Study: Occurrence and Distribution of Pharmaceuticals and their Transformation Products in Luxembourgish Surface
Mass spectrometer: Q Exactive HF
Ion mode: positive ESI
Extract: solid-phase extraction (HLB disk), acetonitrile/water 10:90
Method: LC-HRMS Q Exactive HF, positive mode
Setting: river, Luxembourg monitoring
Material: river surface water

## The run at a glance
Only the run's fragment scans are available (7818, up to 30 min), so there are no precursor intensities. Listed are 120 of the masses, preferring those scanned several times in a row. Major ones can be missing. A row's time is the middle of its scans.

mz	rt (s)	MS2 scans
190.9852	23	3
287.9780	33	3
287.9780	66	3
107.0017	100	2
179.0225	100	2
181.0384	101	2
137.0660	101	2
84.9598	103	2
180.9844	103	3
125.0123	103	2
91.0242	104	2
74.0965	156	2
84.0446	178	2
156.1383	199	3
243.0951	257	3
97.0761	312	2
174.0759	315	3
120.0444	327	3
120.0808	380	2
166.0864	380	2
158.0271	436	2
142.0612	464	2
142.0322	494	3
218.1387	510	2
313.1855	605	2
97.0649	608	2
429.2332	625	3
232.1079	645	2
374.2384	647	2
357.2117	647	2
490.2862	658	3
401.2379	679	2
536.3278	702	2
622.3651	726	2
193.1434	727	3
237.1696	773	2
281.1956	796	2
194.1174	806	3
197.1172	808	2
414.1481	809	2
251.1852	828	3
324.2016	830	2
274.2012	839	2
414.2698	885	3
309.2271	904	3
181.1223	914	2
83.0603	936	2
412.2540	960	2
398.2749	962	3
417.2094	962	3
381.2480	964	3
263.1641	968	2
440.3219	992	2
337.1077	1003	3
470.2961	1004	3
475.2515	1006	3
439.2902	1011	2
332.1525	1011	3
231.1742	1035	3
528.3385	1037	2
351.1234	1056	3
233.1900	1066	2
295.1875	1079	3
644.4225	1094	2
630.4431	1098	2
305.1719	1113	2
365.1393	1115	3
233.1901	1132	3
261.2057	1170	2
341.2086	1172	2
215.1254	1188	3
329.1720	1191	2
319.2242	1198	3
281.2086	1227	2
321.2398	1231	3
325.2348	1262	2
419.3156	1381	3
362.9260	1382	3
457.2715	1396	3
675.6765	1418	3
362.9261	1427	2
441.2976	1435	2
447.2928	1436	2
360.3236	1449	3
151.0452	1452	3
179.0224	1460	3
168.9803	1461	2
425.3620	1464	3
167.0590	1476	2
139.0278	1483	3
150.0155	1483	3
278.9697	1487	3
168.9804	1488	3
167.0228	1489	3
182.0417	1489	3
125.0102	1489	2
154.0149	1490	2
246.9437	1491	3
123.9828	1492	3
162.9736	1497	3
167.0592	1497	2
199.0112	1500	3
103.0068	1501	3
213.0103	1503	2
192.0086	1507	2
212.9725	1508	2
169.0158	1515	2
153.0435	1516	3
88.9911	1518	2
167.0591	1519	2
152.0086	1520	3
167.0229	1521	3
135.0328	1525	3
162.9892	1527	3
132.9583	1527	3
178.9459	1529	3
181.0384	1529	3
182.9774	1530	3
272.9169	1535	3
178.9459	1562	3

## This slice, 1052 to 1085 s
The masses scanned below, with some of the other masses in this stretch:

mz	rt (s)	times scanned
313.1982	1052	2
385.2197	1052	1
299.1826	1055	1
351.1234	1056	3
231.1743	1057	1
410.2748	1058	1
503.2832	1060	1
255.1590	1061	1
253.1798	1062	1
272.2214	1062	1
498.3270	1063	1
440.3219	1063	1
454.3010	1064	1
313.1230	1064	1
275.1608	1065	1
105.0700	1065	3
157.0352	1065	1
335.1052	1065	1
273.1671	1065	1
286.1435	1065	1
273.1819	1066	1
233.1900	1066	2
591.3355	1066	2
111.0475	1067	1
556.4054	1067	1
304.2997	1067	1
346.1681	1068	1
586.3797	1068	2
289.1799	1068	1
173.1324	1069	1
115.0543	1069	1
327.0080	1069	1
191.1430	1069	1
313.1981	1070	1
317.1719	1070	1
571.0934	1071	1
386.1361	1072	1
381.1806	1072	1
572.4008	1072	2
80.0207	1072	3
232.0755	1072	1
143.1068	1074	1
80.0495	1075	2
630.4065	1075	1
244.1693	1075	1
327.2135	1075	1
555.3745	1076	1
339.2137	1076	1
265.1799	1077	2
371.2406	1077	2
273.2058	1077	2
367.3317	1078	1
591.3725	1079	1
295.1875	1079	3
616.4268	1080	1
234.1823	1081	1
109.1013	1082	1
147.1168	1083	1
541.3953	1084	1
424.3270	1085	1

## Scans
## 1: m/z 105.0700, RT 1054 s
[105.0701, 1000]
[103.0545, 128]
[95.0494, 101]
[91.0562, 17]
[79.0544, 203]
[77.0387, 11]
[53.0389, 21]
Ion formula C8H9+; adduct and structure open.

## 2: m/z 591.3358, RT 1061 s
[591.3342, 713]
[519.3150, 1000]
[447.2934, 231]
Best ion formula, uncertain: C27H52NaO12+. Estimated probability 0.53.
Peaks:
- 447.2934 C21H44NaO8+ (C6H8O4 lost)
- 519.3150 C24H48NaO10+ (C3H4O2 lost)
- 591.3342 C27H52NaO12+ (precursor)

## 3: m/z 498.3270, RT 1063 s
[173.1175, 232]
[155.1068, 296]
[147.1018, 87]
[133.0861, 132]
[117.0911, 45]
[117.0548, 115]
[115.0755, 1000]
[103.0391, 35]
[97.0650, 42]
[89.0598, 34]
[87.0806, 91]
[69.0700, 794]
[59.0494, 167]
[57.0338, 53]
Best ion formula, uncertain: C23H48NO10+. Estimated probability 0.64.
Peaks:
- 57.0338 C3H5O+
- 59.0494 C3H7O+
- 69.0700 C5H9+
- 87.0806 C5H11O+
- 97.0650 C6H9O+
- 115.0755 C6H11O2+
- 117.0548 C5H9O3+
- 117.0911 C6H13O2+
- 133.0861 C6H13O3+
- 147.1018 C7H15O3+
- 155.1068 C9H15O2+
- 173.1175 C9H17O3+

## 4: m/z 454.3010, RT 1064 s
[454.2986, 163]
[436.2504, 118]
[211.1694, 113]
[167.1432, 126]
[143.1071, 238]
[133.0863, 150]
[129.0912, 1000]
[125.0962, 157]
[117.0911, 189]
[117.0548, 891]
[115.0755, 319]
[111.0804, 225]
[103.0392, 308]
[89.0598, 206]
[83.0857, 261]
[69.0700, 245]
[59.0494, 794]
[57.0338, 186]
Ion C21H44NO9+, likely [M+NH4]+ of C21H40O9; structure open. Estimated probability 0.89.
Peaks:
- 57.0338 C3H5O+
- 59.0494 C3H7O+
- 69.0700 C5H9+
- 83.0857 C6H11+
- 89.0598 C4H9O2+
- 103.0392 C4H7O3+
- 111.0804 C7H11O+
- 115.0755 C6H11O2+
- 117.0548 C5H9O3+
- 117.0911 C6H13O2+
- 125.0962 C8H13O+
- 129.0912 C7H13O2+
- 133.0863 C6H13O3+
- 143.1071 C8H15O2+
- 167.1432 C11H19O+
- 211.1694 C13H23O2+
- 454.2986 C21H44NO9+ (precursor)

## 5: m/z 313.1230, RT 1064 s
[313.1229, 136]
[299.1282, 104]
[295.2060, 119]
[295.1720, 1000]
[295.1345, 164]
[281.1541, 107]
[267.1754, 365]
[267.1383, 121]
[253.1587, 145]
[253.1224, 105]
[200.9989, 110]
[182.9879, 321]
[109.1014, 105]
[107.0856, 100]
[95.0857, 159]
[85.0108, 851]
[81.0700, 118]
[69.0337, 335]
By mass alone: 109.1014 C8H13+, 107.0856 C8H11+, 95.0857 C7H11+, 81.0700 C6H9+, 69.0337 C4H5O+.

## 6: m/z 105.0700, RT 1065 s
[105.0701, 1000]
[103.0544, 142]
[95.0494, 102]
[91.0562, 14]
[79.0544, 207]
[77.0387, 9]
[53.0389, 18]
Ion formula C8H9+; adduct and structure open.

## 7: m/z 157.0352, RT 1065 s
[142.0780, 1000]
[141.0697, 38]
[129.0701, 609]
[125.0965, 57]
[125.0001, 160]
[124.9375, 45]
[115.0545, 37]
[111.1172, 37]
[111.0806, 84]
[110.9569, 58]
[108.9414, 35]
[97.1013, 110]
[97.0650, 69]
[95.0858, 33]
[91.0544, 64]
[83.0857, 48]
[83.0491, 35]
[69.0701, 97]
Best ion formula, uncertain: C4H13O2S2+. Another ion of the same compound would help confirm this.

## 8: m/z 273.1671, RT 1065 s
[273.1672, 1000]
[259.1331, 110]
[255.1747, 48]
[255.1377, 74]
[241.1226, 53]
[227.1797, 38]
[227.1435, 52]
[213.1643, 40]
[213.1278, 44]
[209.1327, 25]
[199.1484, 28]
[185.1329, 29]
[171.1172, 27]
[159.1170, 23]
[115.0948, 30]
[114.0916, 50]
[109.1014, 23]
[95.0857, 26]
By mass alone: 171.1172 C13H15+, 159.1170 C12H15+, 114.0916 C6H12NO+, 109.1014 C8H13+, 95.0857 C7H11+.

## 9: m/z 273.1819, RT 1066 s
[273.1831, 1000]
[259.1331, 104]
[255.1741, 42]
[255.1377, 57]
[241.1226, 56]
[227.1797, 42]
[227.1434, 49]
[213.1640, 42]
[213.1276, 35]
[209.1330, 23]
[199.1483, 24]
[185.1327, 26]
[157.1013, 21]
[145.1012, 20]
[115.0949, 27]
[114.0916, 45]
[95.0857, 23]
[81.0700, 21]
Best ion formula, uncertain: C16H26NaO2+. Another ion of the same compound would help confirm this.

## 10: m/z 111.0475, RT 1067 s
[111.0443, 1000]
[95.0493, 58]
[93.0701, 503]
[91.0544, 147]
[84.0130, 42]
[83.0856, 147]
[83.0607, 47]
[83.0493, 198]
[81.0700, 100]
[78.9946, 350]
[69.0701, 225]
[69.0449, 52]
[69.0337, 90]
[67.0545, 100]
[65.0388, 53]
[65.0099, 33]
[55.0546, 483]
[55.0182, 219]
Unknown.

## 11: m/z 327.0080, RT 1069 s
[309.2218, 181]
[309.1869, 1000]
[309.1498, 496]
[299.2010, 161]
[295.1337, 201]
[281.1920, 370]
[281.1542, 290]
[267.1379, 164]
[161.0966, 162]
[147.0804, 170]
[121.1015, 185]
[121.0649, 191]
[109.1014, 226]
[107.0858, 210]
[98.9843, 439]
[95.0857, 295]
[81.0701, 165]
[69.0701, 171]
Best ion formula, uncertain: C9H19Cl3O4P+.

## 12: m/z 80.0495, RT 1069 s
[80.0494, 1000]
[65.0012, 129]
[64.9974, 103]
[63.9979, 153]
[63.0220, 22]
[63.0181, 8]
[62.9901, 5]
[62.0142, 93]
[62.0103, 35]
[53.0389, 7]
Best ion formula, uncertain: C5H6N+.

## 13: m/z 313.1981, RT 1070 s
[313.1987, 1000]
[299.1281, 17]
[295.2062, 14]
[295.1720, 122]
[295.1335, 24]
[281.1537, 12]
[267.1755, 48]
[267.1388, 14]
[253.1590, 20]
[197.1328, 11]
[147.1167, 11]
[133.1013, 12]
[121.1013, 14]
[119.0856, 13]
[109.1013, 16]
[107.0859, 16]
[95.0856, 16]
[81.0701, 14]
By mass alone: 147.1167 C11H15+, 133.1013 C10H13+, 121.1013 C9H13+, 119.0856 C9H11+, 109.1013 C8H13+, 107.0859 C8H11+, 95.0856 C7H11+, 81.0701 C6H9+.

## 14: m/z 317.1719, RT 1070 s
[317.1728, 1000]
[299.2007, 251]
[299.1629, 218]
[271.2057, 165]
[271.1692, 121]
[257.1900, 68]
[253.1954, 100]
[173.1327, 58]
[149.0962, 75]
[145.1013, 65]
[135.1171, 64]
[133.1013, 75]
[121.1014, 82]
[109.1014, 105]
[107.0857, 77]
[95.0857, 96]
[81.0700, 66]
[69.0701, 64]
Best ion formula, uncertain: C17H26NaO4+. Estimated probability 0.59.
Peaks:
- 69.0701 C5H9+
- 81.0700 C6H9+
- 95.0857 C7H11+
- 107.0857 C8H11+
- 109.1014 C8H13+
- 121.1014 C9H13+ (C8H13NaO4 lost)
- 133.1013 C10H13+ (C7H13NaO4 lost)
- 135.1171 C10H15+ (C7H11NaO4 lost)
- 145.1013 C11H13+ (C6H13NaO4 lost)
- 149.0962 C10H13O+ (C7H13NaO3 lost)
- 173.1327 C13H17+ (C4H9NaO4 lost)
- 299.1629 C17H24NaO3+ (H2O lost)
- 317.1728 C17H26NaO4+ (precursor)

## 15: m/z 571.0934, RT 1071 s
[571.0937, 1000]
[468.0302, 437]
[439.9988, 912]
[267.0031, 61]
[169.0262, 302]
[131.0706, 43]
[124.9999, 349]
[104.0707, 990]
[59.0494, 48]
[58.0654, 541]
Tentative formulas, best first: C20H25N2NaO14P+ 0.09. By mass alone: 104.0707 C4H10NO2+, 58.0654 C3H8N+.

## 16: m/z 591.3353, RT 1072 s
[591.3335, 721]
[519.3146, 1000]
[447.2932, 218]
Best ion formula, uncertain: C27H52NaO12+. Estimated probability 0.53.
Peaks:
- 447.2932 C21H44NaO8+ (C6H8O4 lost)
- 519.3146 C24H48NaO10+ (C3H4O2 lost)
- 591.3335 C27H52NaO12+ (precursor)

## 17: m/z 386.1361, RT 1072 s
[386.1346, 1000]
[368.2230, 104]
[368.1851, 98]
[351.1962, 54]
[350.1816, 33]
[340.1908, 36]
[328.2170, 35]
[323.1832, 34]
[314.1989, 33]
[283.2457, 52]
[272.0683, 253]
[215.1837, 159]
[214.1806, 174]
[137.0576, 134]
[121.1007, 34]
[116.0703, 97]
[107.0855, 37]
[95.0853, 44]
By mass alone: 116.0703 C5H10NO2+, 107.0855 C8H11+, 95.0853 C7H11+.

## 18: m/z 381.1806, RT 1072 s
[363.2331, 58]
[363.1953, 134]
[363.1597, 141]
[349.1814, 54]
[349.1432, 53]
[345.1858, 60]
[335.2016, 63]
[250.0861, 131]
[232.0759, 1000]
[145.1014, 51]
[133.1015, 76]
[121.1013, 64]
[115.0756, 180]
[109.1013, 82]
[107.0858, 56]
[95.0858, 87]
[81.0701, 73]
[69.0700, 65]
Ion C22H25N2O4+, likely [M+NH4]+ of C22H21NO4; structure open. Estimated probability 0.87. Class: Benzene and substituted derivatives.
Peaks:
- 69.0700 C5H9+
- 81.0701 C6H9+
- 95.0858 C7H11+
- 107.0858 C8H11+
- 109.1013 C8H13+
- 115.0756 C6H11O2+
- 121.1013 C9H13+
- 133.1015 C10H13+
- 145.1014 C11H13+
- 232.0759 C16H10NO+ (C6H15NO3 lost)
- 250.0861 C16H12NO2+ (C6H13NO2 lost)
Structure candidates for C22H21NO4 [M+NH4]+, most likely first:
- 0.13 CCC(COC(=O)C(C#N)=C(c1ccccc1)c1ccccc1)CC(=O)O
- 0.11 N#CC(C(=O)OCCCCCC(=O)O)=C(c1ccccc1)c1ccccc1 (in silico)
- 0.76 none of these

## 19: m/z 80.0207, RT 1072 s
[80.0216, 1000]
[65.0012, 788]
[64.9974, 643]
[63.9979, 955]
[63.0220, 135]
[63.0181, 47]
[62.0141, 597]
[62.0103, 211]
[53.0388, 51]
Precursor loses H2O to 62.0103.

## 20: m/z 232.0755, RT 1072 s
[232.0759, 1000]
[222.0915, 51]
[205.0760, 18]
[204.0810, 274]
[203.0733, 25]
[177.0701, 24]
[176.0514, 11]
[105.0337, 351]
[M+H-H2O]+ of C16H11NO2, probably 2-Cyano-3,3-diphenylacrylic acid, N#CC(C(=O)O)=C(c1ccccc1)c1ccccc1. Estimated probability 0.80. Class: Benzene and substituted derivatives.
Peaks:
- 105.0337 C7H5O+ (C9H5N lost)
- 177.0701 C14H9+ (C2HNO lost)
- 204.0810 C15H10N+ (CO lost)
- 232.0759 C16H10NO+ (precursor)
Structure candidates for C16H11NO2 [M+H-H2O]+, most likely first:
- 0.80 2-Cyano-3,3-diphenylacrylic acid, N#CC(C(=O)O)=C(c1ccccc1)c1ccccc1
- 0.20 none of these

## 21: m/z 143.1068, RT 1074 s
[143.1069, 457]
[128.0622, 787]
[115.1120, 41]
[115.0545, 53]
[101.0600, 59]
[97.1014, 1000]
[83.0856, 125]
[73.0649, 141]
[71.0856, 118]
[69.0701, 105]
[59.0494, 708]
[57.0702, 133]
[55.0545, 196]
Ion C8H15O2+, likely [M+H]+ of C8H14O2; structure open. Estimated probability 0.76.
Peaks:
- 55.0545 C4H7+ (C4H8O2 lost)
- 57.0702 C4H9+ (C4H6O2 lost)
- 59.0494 C3H7O+ (C5H8O lost)
- 69.0701 C5H9+ (C3H6O2 lost)
- 71.0856 C5H11+ (C3H4O2 lost)
- 73.0649 C4H9O+ (C4H6O lost)
- 83.0856 C6H11+ (C2H4O2 lost)
- 97.1014 C7H13+ (CH2O2 lost)
- 101.0600 C5H9O2+ (C3H6 lost)
- 115.1120 C7H15O+ (CO lost)
- 143.1069 C8H15O2+ (precursor)

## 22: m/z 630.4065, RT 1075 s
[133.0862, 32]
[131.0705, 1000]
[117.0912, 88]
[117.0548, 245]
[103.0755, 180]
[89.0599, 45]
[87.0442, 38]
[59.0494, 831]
Ion C29H60NO13+, likely [M+NH4]+ of C29H56O13; structure open. Estimated probability 0.86.
Peaks:
- 59.0494 C3H7O+
- 89.0599 C4H9O2+
- 103.0755 C5H11O2+
- 117.0548 C5H9O3+
- 117.0912 C6H13O2+
- 131.0705 C6H11O3+

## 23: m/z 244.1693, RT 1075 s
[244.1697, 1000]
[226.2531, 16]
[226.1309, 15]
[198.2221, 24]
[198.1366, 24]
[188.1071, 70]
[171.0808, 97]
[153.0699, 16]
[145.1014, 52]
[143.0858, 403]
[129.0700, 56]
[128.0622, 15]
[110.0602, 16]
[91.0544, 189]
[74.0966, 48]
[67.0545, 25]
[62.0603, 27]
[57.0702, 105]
Tentatively Isobutylphendienamide, CC(C)CNC(=O)C=CC=CCc1ccccc1 (C16H21NO, [M+H]+). Estimated probability 0.62.
Peaks:
- 57.0702 C4H9+ (C12H13NO lost)
- 62.0603 C2H8NO+ (C14H14 lost)
- 67.0545 C5H7+ (C11H15NO lost)
- 74.0966 C4H12N+ (C12H10O lost)
- 91.0544 C7H7+ (C9H15NO lost)
- 110.0602 C6H8NO+ (C10H14 lost)
- 129.0700 C10H9+ (C6H13NO lost)
- 143.0858 C11H11+ (C5H11NO lost)
- 145.1014 C11H13+ (C5H9NO lost)
- 171.0808 C12H11O+ (C4H11N lost)
- 188.1071 C12H14NO+ (C4H8 lost)
- 244.1697 C16H22NO+ (precursor)
Structure candidates for C16H21NO [M+H]+, most likely first:
- 0.62 Isobutylphendienamide, CC(C)CNC(=O)C=CC=CCc1ccccc1
- 0.38 none of these

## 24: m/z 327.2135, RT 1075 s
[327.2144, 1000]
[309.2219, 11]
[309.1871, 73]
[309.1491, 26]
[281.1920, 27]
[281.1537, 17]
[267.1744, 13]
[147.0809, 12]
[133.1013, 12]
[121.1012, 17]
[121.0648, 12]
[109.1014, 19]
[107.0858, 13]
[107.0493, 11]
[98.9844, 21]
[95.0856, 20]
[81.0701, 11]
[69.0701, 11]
By mass alone: 133.1013 C10H13+, 121.1012 C9H13+, 121.0648 C8H9O+, 109.1014 C8H13+, 107.0858 C8H11+, 107.0493 C7H7O+, 95.0856 C7H11+, 81.0701 C6H9+, 69.0701 C5H9+.

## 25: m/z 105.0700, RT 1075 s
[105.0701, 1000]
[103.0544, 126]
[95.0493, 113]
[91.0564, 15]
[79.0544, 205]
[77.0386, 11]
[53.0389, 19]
Ion formula C8H9+; adduct and structure open.

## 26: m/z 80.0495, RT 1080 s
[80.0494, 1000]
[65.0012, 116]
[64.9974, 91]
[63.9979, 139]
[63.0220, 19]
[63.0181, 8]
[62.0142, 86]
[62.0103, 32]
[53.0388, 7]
Best ion formula, uncertain: C5H6N+.

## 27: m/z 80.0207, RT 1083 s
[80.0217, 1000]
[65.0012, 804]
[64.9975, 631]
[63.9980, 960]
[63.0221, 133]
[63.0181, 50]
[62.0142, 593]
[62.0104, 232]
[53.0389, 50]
Precursor loses H2O to 62.0104.

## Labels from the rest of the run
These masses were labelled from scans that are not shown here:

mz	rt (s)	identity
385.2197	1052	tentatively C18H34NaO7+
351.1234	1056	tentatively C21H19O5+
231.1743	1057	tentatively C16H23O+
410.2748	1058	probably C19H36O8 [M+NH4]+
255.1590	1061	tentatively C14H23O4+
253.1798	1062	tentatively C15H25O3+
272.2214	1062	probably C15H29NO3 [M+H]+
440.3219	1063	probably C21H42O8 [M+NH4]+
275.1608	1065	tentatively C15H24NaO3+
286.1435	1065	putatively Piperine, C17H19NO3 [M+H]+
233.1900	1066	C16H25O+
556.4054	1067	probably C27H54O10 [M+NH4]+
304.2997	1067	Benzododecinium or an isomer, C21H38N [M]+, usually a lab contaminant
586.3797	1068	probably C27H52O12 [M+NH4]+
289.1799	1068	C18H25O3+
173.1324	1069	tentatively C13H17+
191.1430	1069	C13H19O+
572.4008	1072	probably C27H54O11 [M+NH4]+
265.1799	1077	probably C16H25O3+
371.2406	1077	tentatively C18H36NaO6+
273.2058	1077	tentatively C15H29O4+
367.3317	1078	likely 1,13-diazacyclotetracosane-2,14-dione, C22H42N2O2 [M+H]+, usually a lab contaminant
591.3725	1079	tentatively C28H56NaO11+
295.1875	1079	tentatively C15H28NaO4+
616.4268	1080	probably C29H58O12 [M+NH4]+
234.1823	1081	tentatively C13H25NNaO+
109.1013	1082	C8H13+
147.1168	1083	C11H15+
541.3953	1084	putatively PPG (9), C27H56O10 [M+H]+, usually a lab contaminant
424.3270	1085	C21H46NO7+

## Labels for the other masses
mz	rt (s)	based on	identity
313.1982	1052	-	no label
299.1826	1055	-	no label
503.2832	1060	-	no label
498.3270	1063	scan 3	tentatively C23H48NO10+
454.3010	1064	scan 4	probably C21H40O9 [M+NH4]+
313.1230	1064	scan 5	no label
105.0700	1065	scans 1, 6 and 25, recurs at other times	probably C8H9+ (perhaps background, or a peak's tail)
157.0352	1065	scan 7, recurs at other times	tentatively C4H13O2S2+ (perhaps background, or a peak's tail)
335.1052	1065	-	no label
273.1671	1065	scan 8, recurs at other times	no label (perhaps background, or a peak's tail)
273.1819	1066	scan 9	tentatively C16H26NaO2+
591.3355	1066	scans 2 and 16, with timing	probably [M+Na]+ of the molecule that gives 586.3797 (C27H52O12)
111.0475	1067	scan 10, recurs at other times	no label (perhaps background, or a peak's tail)
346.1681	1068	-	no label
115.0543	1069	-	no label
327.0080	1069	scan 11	tentatively C9H19Cl3O4P+
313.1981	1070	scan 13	no label
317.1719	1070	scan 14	tentatively C17H26NaO4+
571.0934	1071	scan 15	no label
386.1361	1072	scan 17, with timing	probably [M+Na]+ of the molecule that gives 381.1806 (C22H21NO4)
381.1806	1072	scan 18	probably C22H21NO4 [M+NH4]+
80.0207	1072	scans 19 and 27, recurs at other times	no label (perhaps background, or a peak's tail)
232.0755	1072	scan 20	likely 2-Cyano-3,3-diphenylacrylic acid, C16H11NO2 [M+H-H2O]+
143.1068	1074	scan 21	probably C8H14O2 [M+H]+
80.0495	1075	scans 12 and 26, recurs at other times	tentatively C5H6N+ (perhaps background, or a peak's tail)
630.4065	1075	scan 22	probably C29H56O13 [M+NH4]+
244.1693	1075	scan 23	tentatively Isobutylphendienamide, C16H21NO [M+H]+
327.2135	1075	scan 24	no label
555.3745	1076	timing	probably [M+H]+ of the molecule that gives 572.4008 (C27H54O11)
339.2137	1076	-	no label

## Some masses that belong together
- At 1068 s, 2 masses probably come from one molecule, C27H52O12: 586.3797 [M+NH4]+ and 591.3355 [M+Na]+.
- At 1072 s, 2 masses probably come from one molecule, C22H21NO4: 381.1806 [M+NH4]+ and 386.1361 [M+Na]+.
- At 1072 s, 2 masses probably come from one molecule, C27H54O11: 572.4008 [M+NH4]+ and 555.3745 [M+H]+.